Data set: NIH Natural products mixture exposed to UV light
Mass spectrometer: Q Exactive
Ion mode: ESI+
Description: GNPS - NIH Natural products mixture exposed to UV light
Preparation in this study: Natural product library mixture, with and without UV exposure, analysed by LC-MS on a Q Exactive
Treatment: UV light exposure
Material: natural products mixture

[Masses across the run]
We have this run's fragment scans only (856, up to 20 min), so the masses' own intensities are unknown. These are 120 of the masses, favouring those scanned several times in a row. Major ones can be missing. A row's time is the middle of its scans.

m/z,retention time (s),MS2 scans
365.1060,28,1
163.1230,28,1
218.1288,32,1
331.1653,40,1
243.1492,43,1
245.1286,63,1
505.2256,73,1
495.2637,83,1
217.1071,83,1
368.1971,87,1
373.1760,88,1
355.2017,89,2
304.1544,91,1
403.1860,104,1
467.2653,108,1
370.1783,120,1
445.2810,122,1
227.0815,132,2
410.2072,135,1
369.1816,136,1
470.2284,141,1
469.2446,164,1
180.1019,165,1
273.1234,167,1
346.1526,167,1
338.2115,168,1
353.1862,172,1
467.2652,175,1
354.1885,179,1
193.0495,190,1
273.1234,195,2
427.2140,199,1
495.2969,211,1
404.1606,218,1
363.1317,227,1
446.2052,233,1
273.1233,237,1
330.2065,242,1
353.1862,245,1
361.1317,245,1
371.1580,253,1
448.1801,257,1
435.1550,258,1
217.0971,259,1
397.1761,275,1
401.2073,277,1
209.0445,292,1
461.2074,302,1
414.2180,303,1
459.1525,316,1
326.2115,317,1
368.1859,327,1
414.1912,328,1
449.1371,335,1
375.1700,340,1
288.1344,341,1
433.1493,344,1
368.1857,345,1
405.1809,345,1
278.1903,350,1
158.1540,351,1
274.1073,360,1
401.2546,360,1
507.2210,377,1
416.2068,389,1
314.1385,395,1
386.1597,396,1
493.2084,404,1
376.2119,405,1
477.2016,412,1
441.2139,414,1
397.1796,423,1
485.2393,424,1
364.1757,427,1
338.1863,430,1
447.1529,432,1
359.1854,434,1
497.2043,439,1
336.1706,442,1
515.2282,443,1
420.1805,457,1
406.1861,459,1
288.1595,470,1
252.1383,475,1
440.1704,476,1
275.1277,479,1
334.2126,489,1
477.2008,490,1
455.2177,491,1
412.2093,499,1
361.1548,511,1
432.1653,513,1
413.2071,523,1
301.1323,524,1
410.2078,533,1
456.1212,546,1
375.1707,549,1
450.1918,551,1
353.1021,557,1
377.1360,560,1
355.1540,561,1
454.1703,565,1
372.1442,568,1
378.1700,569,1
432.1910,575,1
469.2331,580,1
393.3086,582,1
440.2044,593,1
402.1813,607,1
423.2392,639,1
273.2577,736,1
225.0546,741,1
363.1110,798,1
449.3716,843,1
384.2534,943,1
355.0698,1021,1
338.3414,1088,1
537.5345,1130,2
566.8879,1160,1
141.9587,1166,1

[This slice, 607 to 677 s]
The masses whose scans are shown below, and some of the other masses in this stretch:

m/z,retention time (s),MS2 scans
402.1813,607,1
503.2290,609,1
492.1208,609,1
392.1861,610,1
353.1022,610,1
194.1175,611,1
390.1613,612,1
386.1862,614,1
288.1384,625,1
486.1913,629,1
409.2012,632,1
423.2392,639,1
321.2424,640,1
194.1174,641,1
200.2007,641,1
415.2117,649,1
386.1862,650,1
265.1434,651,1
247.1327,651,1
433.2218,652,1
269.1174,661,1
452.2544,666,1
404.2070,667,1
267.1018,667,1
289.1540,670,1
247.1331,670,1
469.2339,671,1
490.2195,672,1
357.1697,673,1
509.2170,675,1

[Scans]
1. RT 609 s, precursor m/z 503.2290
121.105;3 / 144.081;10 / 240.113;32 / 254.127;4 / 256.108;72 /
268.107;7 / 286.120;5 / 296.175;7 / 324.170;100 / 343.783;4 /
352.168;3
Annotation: C28H30N4O5, [M+H]+: CC(C)CC(C(=O)NC(C(=O)O)c1ccccc1)N1C(=O)N2CCc3c([nH]c4ccccc34)C2(C)C1=O or an isomer (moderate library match).
Peak formulas, by exact mass:
m/z 144.081 C10H10N+
m/z 240.113 C14H14N3O+
m/z 256.108 C14H14N3O2+
m/z 268.107 C15H14N3O2+
m/z 296.175 C18H22N3O+
m/z 324.170 C19H22N3O2+ (loss of C9H9NO3)

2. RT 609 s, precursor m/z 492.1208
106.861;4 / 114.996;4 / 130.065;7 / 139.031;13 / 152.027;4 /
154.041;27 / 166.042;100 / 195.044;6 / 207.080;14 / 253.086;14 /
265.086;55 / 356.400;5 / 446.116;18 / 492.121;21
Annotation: Tentatively Cc1c(OCC(=O)NC(Cc2ccc(Cl)cc2)C(=O)O)ccc2c(-c3ccccc3)cc(=O)oc12 (C27H22ClNO6, [M+H]+). Class: Neoflavonoids.
Peak formulas, by exact mass:
m/z 130.065 C9H8N+
m/z 139.031 C8H8Cl+
m/z 154.041 C8H9ClN+
m/z 166.042 C9H9ClN+
m/z 195.044 C13H7O2+
m/z 207.080 C15H11O+
m/z 253.086 C16H13O3+
m/z 265.086 C17H13O3+
m/z 446.116 C26H21ClNO4+ (loss of CH2O2)
m/z 492.121 C27H23ClNO6+ precursor
Possible structures for C27H22ClNO6 [M+H]+ (probability):
Cc1c(OCC(=O)NC(Cc2ccc(Cl)cc2)C(=O)O)ccc2c(-c3ccccc3)cc(=O)oc12 54%
other 46%

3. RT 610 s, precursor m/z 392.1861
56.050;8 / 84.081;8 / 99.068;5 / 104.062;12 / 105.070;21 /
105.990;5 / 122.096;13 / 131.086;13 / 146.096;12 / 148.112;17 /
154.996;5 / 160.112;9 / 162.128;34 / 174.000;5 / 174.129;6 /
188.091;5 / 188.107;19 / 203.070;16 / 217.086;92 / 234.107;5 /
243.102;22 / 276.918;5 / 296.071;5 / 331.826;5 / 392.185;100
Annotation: Tentative formulas, best first: C24H26NO4+ 0.87. Under C24H26NO4+: peaks explained: 243.102 C15H15O3+, 217.086 C13H13O3+, 203.070 C12H11O3+, 188.107 C12H14NO+, 188.091 C8H14NO4+, 174.129 C12H16N+, 162.128 C11H16N+, 160.112 C11H14N+, 148.112 C10H14N+, 146.096 C10H12N+, 131.086 C10H11+, 122.096 C8H12N+, 105.070 C8H9+, 84.081 C5H10N+, 56.050 C3H6N+.

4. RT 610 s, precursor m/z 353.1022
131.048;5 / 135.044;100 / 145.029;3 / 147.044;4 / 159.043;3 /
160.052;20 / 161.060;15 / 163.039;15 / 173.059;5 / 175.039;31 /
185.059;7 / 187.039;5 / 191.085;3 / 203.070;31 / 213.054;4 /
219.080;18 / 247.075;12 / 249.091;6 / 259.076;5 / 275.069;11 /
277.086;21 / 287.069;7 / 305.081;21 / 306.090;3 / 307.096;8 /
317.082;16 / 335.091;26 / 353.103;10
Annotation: Tentatively Savinin, O=C1OCC(Cc2ccc3c(c2)OCO3)C1=Cc1ccc2c(c1)OCO2 (C20H16O6, [M+H]+). Class: Furanoid lignans.
Peak formulas, by exact mass:
m/z 131.048 C9H7O+
m/z 135.044 C8H7O2+
m/z 160.052 C10H8O2+•
m/z 161.060 C10H9O2+ (loss of C10H8O4)
m/z 163.039 C9H7O3+ (loss of C11H10O3)
m/z 173.059 C11H9O2+ (loss of C9H8O4)
m/z 175.039 C10H7O3+ (loss of C10H10O3)
m/z 185.059 C12H9O2+ (loss of C8H8O4)
m/z 187.039 C11H7O3+ (loss of C9H10O3)
m/z 203.070 C12H11O3+ (loss of C8H6O3)
m/z 219.080 C16H11O+ (loss of C4H6O5)
m/z 247.075 C17H11O2+ (loss of C3H6O4)
m/z 249.091 C17H13O2+ (loss of C3H4O4)
m/z 259.076 C18H11O2+ (loss of C2H6O4)
m/z 275.069 C18H11O3+ (loss of C2H6O3)
m/z 277.086 C18H13O3+ (loss of C2H4O3)
m/z 305.081 C19H13O4+ (loss of CH4O2)
m/z 307.096 C19H15O4+ (loss of CH2O2)
m/z 317.082 C20H13O4+ (loss of 2 H2O)
m/z 335.091 C20H15O5+ (loss of H2O)
m/z 353.103 C20H17O6+ precursor
Possible structures for C20H16O6 [M+H]+ (probability):
Savinin, O=C1OCC(Cc2ccc3c(c2)OCO3)C1=Cc1ccc2c(c1)OCO2 63%
O=C1OCC(Cc2ccc3c(c2)OCO3)C1=Cc1cccc2c1OCO2 12%
other 25%

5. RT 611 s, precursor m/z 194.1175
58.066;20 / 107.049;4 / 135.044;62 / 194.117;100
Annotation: Composition C11H16NO2+; not identified further. Possibly formed in the source.
Peak formulas, by exact mass:
m/z 58.066 C3H8N+ (loss of C8H8O2)
m/z 107.049 C7H7O+ (loss of C4H9NO)
m/z 135.044 C8H7O2+ (loss of C3H9N)
m/z 194.117 C11H16NO2+ precursor

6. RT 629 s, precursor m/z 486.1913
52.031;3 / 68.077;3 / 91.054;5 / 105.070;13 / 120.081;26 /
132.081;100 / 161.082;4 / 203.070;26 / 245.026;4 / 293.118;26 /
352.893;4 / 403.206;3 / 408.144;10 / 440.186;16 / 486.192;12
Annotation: [M+H]+ of C29H27NO6, probably Cc1c(Cc2ccccc2)c(=O)oc2c(C)c(OCC(=O)NC(Cc3ccccc3)C(=O)O)ccc12.
Peak formulas, by exact mass:
m/z 91.054 C7H7+ benzyl/tropylium
m/z 105.070 C8H9+
m/z 120.081 C8H10N+ phenylalanine immonium
m/z 132.081 C9H10N+
m/z 203.070 C12H11O3+
m/z 293.118 C19H17O3+ from *COc1ccc2c(C)c(Cc3ccccc3)c(=O)oc2c1C
m/z 408.144 C23H22NO6+ (loss of C6H6)
m/z 440.186 C28H26NO4+ (loss of CH2O2)
m/z 486.192 C29H28NO6+ precursor
Possible structures for C29H27NO6 [M+H]+ (probability):
Cc1c(Cc2ccccc2)c(=O)oc2c(C)c(OCC(=O)NC(Cc3ccccc3)C(=O)O)ccc12 73%
other 27%

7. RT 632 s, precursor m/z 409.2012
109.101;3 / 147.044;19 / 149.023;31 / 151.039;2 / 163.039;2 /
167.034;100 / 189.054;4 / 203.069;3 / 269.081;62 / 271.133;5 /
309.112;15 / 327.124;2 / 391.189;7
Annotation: Composition C25H29O5+; not identified further.
Peak formulas, by exact mass:
m/z 147.044 C9H7O2+
m/z 149.023 C8H5O3+
m/z 167.034 C8H7O4+
m/z 269.081 C16H13O4+ (loss of C9H16O)
m/z 271.133 C17H19O3+ (loss of C8H10O2)
m/z 309.112 C19H17O4+ (loss of C6H12O)

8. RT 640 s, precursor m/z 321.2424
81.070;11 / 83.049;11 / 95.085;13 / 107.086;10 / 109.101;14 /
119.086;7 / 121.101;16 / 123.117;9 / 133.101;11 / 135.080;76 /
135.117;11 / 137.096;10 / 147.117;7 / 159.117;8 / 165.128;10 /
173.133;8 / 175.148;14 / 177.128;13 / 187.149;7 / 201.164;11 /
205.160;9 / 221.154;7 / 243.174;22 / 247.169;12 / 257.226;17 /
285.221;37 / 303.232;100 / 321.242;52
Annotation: Tentatively 12,15-Epoxy-13,14-dimethyloctadeca-12,14,16-trienoic acid, CC=Cc1oc(CCCCCCCCCCC(=O)O)c(C)c1C or a related isomer (C20H32O3, [M+H]+).
Peak formulas, by exact mass:
m/z 81.070 C6H9+
m/z 83.049 C5H7O+
m/z 95.085 C7H11+
m/z 107.086 C8H11+
m/z 109.101 C8H13+
m/z 119.086 C9H11+
m/z 121.101 C9H13+
m/z 123.117 C9H15+ (loss of C11H18O3)
m/z 133.101 C10H13+ (loss of C10H20O3)
m/z 135.080 C9H11O+ (loss of C11H22O2)
m/z 135.117 C10H15+ (loss of C10H18O3)
m/z 137.096 C9H13O+ (loss of C11H20O2)
m/z 147.117 C11H15+ (loss of C9H18O3)
m/z 159.117 C12H15+ (loss of C8H18O3)
m/z 165.128 C11H17O+ (loss of C9H16O2)
m/z 173.133 C13H17+ (loss of C7H16O3)
m/z 175.148 C13H19+ (loss of C7H14O3)
m/z 177.128 C12H17O+ (loss of C8H16O2)
m/z 187.149 C14H19+ (loss of C6H14O3)
m/z 201.164 C15H21+ (loss of C5H12O3)
m/z 221.154 C14H21O2+ (loss of C6H12O)
m/z 243.174 C17H23O+
m/z 247.169 C16H23O2+ (loss of C4H10O)
m/z 257.226 C19H29+ (loss of CH2O2 + H2O)
m/z 285.221 C20H29O+ (loss of 2 H2O)
m/z 303.232 C20H31O2+ (loss of H2O)
m/z 321.242 C20H33O3+ precursor

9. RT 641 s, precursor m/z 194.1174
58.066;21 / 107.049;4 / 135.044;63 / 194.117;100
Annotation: Tentatively (4-carboxyphenyl)methyl-trimethylazanium, C[N+](C)(C)Cc1ccc(C(=O)O)cc1 or a related isomer (C11H16NO2, [M]+).
Peak formulas, by exact mass:
m/z 58.066 C3H8N+ (loss of C8H8O2)
m/z 107.049 C7H7O+ (loss of C4H9NO)
m/z 135.044 C8H7O2+ (loss of C3H9N)
m/z 194.117 C11H16NO2+ precursor
Possible structures for C11H16NO2 [M]+ (probability):
(4-carboxyphenyl)methyl-trimethylazanium, C[N+](C)(C)Cc1ccc(C(=O)O)cc1 39%
(3-carboxyphenyl)methyl-trimethylazanium, C[N+](C)(C)Cc1cccc(C(=O)O)c1 6%
other 55%

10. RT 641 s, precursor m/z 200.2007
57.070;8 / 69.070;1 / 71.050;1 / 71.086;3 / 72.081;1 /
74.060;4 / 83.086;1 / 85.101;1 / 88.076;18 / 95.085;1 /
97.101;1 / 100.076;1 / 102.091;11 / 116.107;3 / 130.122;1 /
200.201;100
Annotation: Likely Dodecanamide, CCCCCCCCCCCC(N)=O or a close isomer (C12H25NO, [M+H]+).
Peak formulas, by exact mass:
m/z 57.070 C4H9+ (loss of C8H17NO)
m/z 71.050 C4H7O+ (loss of C8H19N)
m/z 71.086 C5H11+ (loss of C7H15NO)
m/z 74.060 C3H8NO+ (loss of C9H18)
m/z 83.086 C6H11+ (loss of C6H15NO)
m/z 85.101 C6H13+ (loss of C6H13NO)
m/z 88.076 C4H10NO+ (loss of C8H16)
m/z 100.076 C5H10NO+ (loss of C7H16)
m/z 102.091 C5H12NO+ (loss of C7H14)
m/z 116.107 C6H14NO+ (loss of C6H12)
m/z 130.122 C7H16NO+ (loss of C5H10)
m/z 200.201 C12H26NO+ precursor

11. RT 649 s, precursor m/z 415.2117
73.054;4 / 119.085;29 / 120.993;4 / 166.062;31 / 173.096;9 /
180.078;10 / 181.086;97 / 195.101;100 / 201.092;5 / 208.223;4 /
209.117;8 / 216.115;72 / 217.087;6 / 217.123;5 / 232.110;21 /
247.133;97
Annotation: Neutral formula C24H32O7 ([M+H-H2O]+); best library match 3,4-dimethyl-2,5-bis(3,4,5-trimethoxyphenyl)oxolane, SMILES c1c(C2OC(c3cc(OC)c(OC)c(OC)c3)C(C)C2C)cc(OC)c(OC)c1OC.
Peak formulas, by exact mass:
m/z 119.085 C9H11+
m/z 166.062 C9H10O3+•
m/z 173.096 C12H13O+
m/z 181.086 C10H13O3+
m/z 195.101 C11H15O3+
m/z 209.117 C12H17O3+
m/z 216.115 C14H16O2+•
m/z 217.123 C14H17O2+ (loss of C10H14O4)
m/z 232.110 C14H16O3+•
m/z 247.133 C15H19O3+ (loss of C9H12O3)

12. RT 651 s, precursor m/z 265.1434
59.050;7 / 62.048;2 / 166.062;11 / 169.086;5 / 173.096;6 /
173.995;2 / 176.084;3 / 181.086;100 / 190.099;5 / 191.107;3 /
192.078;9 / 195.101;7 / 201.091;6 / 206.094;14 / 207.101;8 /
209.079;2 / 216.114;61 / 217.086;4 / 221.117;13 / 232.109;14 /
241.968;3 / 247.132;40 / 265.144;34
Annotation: Composition C15H21O4+; not identified further.
Peak formulas, by exact mass:
m/z 59.050 C3H7O+
m/z 166.062 C9H10O3+•
m/z 169.086 C9H13O3+ (loss of C6H8O)
m/z 173.096 C12H13O+ (loss of C3H8O3)
m/z 181.086 C10H13O3+ (loss of C5H8O)
m/z 195.101 C11H15O3+ (loss of C4H6O)
m/z 201.091 C13H13O2+
m/z 206.094 C12H14O3+•
m/z 207.101 C12H15O3+ (loss of C3H6O)
m/z 216.114 C14H16O2+•
m/z 221.117 C13H17O3+ (loss of C2H4O)
m/z 232.109 C14H16O3+•
m/z 247.132 C15H19O3+ (loss of H2O)
m/z 265.144 C15H21O4+ precursor

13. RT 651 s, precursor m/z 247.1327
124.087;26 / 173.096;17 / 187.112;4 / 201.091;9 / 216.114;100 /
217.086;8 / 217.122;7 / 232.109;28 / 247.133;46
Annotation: Composition C15H19O3+; not identified further.
Peak formulas, by exact mass:
m/z 173.096 C12H13O+ (loss of C3H6O2)
m/z 201.091 C13H13O2+ (loss of C2H6O)
m/z 216.114 C14H16O2+•
m/z 217.086 C13H13O3+ (loss of C2H6)
m/z 217.122 C14H17O2+ (loss of CH2O)
m/z 232.109 C14H16O3+•
m/z 247.133 C15H19O3+ precursor

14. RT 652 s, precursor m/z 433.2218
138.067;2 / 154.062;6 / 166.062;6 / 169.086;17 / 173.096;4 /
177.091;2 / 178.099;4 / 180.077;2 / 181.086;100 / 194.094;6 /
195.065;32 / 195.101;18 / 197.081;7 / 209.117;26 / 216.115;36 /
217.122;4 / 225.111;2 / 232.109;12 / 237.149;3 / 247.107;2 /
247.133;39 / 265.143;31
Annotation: Elutes with scan 11, and together they fit one molecule, C24H32O7, as [M+H-H2O]+ there and [M+H]+ here. Level 2: 3,4-dimethyl-2,5-bis(3,4,5-trimethoxyphenyl)oxolane | C24H32O7 | [M+H]+ | COc1cc(C2OC(c3cc(OC)c(OC)c(OC)c3)C(C)C2C)cc(OC)c1OC A positional isomer or stereoisomer could give the same spectrum.
Peak formulas, by exact mass:
m/z 169.086 C9H13O3+ from *c1cc(OC)c(OC)c(OC)c1
m/z 173.096 C12H13O+
m/z 177.091 C11H13O2+
m/z 181.086 C10H13O3+
m/z 195.065 C10H11O4+
m/z 195.101 C11H15O3+
m/z 197.081 C10H13O4+
m/z 209.117 C12H17O3+
m/z 216.115 C14H16O2+•
m/z 217.122 C14H17O2+
m/z 225.111 C12H17O4+
m/z 232.109 C14H16O3+•
m/z 237.149 C14H21O3+ (loss of C10H12O4)
m/z 247.133 C15H19O3+ (loss of C9H14O4)
m/z 265.143 C15H21O4+ from *C1OC(c2cc(OC)c(OC)c(OC)c2)C(C)C1C

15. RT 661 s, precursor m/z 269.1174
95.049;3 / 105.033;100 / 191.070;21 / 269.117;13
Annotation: Composition C17H17O3+; not identified further.
Peak formulas, by exact mass:
m/z 105.033 C7H5O+ (loss of C10H12O2)
m/z 191.070 C11H11O3+ (loss of C6H6)
m/z 269.117 C17H17O3+ precursor

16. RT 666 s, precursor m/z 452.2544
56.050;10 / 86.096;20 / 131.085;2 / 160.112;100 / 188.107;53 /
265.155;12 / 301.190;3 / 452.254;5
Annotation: C26H34N3O4+; most likely C26H33N3O4 as [M+H]+. No structure assigned.
Peak formulas, by exact mass:
m/z 56.050 C3H6N+
m/z 86.096 C5H12N+
m/z 160.112 C11H14N+
m/z 188.107 C12H14NO+
m/z 265.155 C14H21N2O3+ (loss of C12H13NO)
m/z 452.254 C26H34N3O4+ precursor

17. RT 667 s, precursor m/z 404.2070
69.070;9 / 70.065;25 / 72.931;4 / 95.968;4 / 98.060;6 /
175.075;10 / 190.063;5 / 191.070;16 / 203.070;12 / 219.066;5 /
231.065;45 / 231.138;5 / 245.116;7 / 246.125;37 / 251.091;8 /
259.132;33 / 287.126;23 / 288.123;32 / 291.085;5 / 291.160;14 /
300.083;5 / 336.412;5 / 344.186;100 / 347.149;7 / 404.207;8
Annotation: Ion formula probably C22H30NO6+.
Peak formulas, by exact mass:
m/z 69.070 C5H9+
m/z 70.065 C4H8N+
m/z 98.060 C5H8NO+
m/z 175.075 C11H11O2+
m/z 191.070 C11H11O3+
m/z 203.070 C12H11O3+
m/z 219.066 C12H11O4+ (loss of C10H19NO2)
m/z 231.065 C13H11O4+ (loss of C9H19NO2)
m/z 231.138 C15H19O2+ (loss of C7H11NO4)
m/z 246.125 C15H18O3+•
m/z 251.091 C13H15O5+ (loss of C9H15NO)
m/z 259.132 C16H19O3+ (loss of C6H11NO3)
m/z 288.123 C16H18NO4+ (loss of C6H12O2)
m/z 291.085 C15H15O6+ (loss of C7H15N)
m/z 291.160 C17H23O4+ (loss of C5H7NO2)
m/z 344.186 C20H26NO4+ (loss of C2H4O2)
m/z 347.149 C19H23O6+ (loss of C3H7N)
m/z 404.207 C22H30NO6+ precursor

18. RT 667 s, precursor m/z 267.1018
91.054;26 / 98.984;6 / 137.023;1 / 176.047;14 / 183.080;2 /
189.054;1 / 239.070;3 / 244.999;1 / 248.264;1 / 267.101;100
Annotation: Composition C17H15O3+; not identified further.
Peak formulas, by exact mass:
m/z 91.054 C7H7+ (loss of C10H8O3)
m/z 137.023 C7H5O3+ (loss of C10H10)
m/z 176.047 C10H8O3+•
m/z 183.080 C13H11O+ (loss of C4H4O2)
m/z 239.070 C15H11O3+ (loss of C2H4)
m/z 267.101 C17H15O3+ precursor

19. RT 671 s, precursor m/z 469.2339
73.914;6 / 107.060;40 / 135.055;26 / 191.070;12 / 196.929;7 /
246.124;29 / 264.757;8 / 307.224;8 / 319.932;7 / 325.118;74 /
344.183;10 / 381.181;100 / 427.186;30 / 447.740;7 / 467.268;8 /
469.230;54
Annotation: C26H33N2O6+; most likely C26H32N2O6 as [M+H]+. No structure assigned.
Peak formulas, by exact mass:
m/z 107.060 C6H7N2+
m/z 135.055 C7H7N2O+
m/z 191.070 C11H11O3+
m/z 246.124 C15H18O3+•
m/z 325.118 C18H17N2O4+ (loss of C8H16O2)
m/z 381.181 C22H25N2O4+ (loss of C4H8O2)
m/z 427.186 C23H27N2O6+ (loss of C3H6)
m/z 469.230 C26H33N2O6+ precursor

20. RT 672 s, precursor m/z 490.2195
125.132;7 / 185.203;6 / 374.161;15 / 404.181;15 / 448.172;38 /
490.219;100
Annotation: Losses from the precursor: C3H6 to 448.172. By mass alone: 125.132 C9H17+.

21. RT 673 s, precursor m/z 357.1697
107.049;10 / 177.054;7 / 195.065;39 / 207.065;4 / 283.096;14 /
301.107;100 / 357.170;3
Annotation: Composition C21H25O5+; not identified further. Class: Linear 1,3-diarylpropanoids.
Peak formulas, by exact mass:
m/z 107.049 C7H7O+
m/z 177.054 C10H9O3+ (loss of C11H16O2)
m/z 195.065 C10H11O4+ (loss of C11H14O)
m/z 207.065 C11H11O4+ (loss of C10H14O)
m/z 283.096 C17H15O4+ (loss of C4H10O)
m/z 301.107 C17H17O5+ (loss of C4H8)
m/z 357.170 C21H25O5+ precursor

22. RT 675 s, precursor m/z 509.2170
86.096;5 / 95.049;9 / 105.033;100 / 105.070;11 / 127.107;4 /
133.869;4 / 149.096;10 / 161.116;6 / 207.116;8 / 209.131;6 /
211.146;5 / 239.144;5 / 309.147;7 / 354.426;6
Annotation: Ion formula probably C29H33O8+.
Peak formulas, by exact mass:
m/z 95.049 C6H7O+
m/z 105.033 C7H5O+
m/z 105.070 C8H9+
m/z 149.096 C10H13O+
m/z 207.116 C16H15+
m/z 209.131 C16H17+
m/z 239.144 C17H19O+

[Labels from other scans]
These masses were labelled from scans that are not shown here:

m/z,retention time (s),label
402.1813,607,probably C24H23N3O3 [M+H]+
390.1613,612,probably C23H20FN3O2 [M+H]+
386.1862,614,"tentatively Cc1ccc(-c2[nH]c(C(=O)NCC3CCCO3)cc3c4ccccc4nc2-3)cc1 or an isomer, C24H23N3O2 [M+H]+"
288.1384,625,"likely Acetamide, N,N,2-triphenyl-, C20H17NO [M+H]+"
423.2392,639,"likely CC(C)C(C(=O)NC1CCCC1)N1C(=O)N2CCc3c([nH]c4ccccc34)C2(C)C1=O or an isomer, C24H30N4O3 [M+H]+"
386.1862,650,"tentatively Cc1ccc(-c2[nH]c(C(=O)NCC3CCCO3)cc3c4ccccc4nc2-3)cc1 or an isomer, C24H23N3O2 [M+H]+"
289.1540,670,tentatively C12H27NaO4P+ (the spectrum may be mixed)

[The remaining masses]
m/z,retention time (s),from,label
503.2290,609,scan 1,"tentatively CC(C)CC(C(=O)NC(C(=O)O)c1ccccc1)N1C(=O)N2CCc3c([nH]c4ccccc34)C2(C)C1=O or an isomer, C28H30N4O5 [M+H]+"
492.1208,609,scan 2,"tentatively Cc1c(OCC(=O)NC(Cc2ccc(Cl)cc2)C(=O)O)ccc2c(-c3ccccc3)cc(=O)oc12, C27H22ClNO6 [M+H]+"
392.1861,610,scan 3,unlabelled
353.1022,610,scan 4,"tentatively Savinin, C20H16O6 [M+H]+"
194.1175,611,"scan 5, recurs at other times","C11H16NO2+ (perhaps background, or a peak's tail)"
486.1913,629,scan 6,"likely Cc1c(Cc2ccccc2)c(=O)oc2c(C)c(OCC(=O)NC(Cc3ccccc3)C(=O)O)ccc12, C29H27NO6 [M+H]+"
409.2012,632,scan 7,C25H29O5+
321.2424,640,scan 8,"tentatively 12,15-Epoxy-13,14-dimethyloctadeca-12,14,16-trienoic acid or an isomer, C20H32O3 [M+H]+"
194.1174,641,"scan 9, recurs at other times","tentatively (4-carboxyphenyl)methyl-trimethylazanium or an isomer, C11H16NO2 [M]+, usually a lab contaminant (perhaps background, or a peak's tail)"
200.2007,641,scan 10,"likely Dodecanamide or an isomer, C12H25NO [M+H]+, usually a lab contaminant"
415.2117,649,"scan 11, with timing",probably [M+H-H2O]+ of the molecule that gives 433.2218 (C24H32O7)
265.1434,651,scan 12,C15H21O4+
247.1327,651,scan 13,C15H19O3+
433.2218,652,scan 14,"putatively 3,4-dimethyl-2,5-bis(3,4,5-trimethoxyphenyl)oxolane, C24H32O7 [M+H]+"
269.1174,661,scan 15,C17H17O3+
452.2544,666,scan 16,probably C26H33N3O4 [M+H]+
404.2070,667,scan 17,tentatively C22H30NO6+
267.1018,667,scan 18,C17H15O3+
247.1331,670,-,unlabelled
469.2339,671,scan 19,probably C26H32N2O6 [M+H]+
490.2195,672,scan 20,unlabelled
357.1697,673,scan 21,C21H25O5+
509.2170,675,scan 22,tentatively C29H33O8+

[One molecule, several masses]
- At 652 s, 2 masses probably come from one molecule, putatively 3,4-dimethyl-2,5-bis(3,4,5-trimethoxyphenyl)oxolane (C24H32O7): 433.2218 [M+H]+ and 415.2117 [M+H-H2O]+.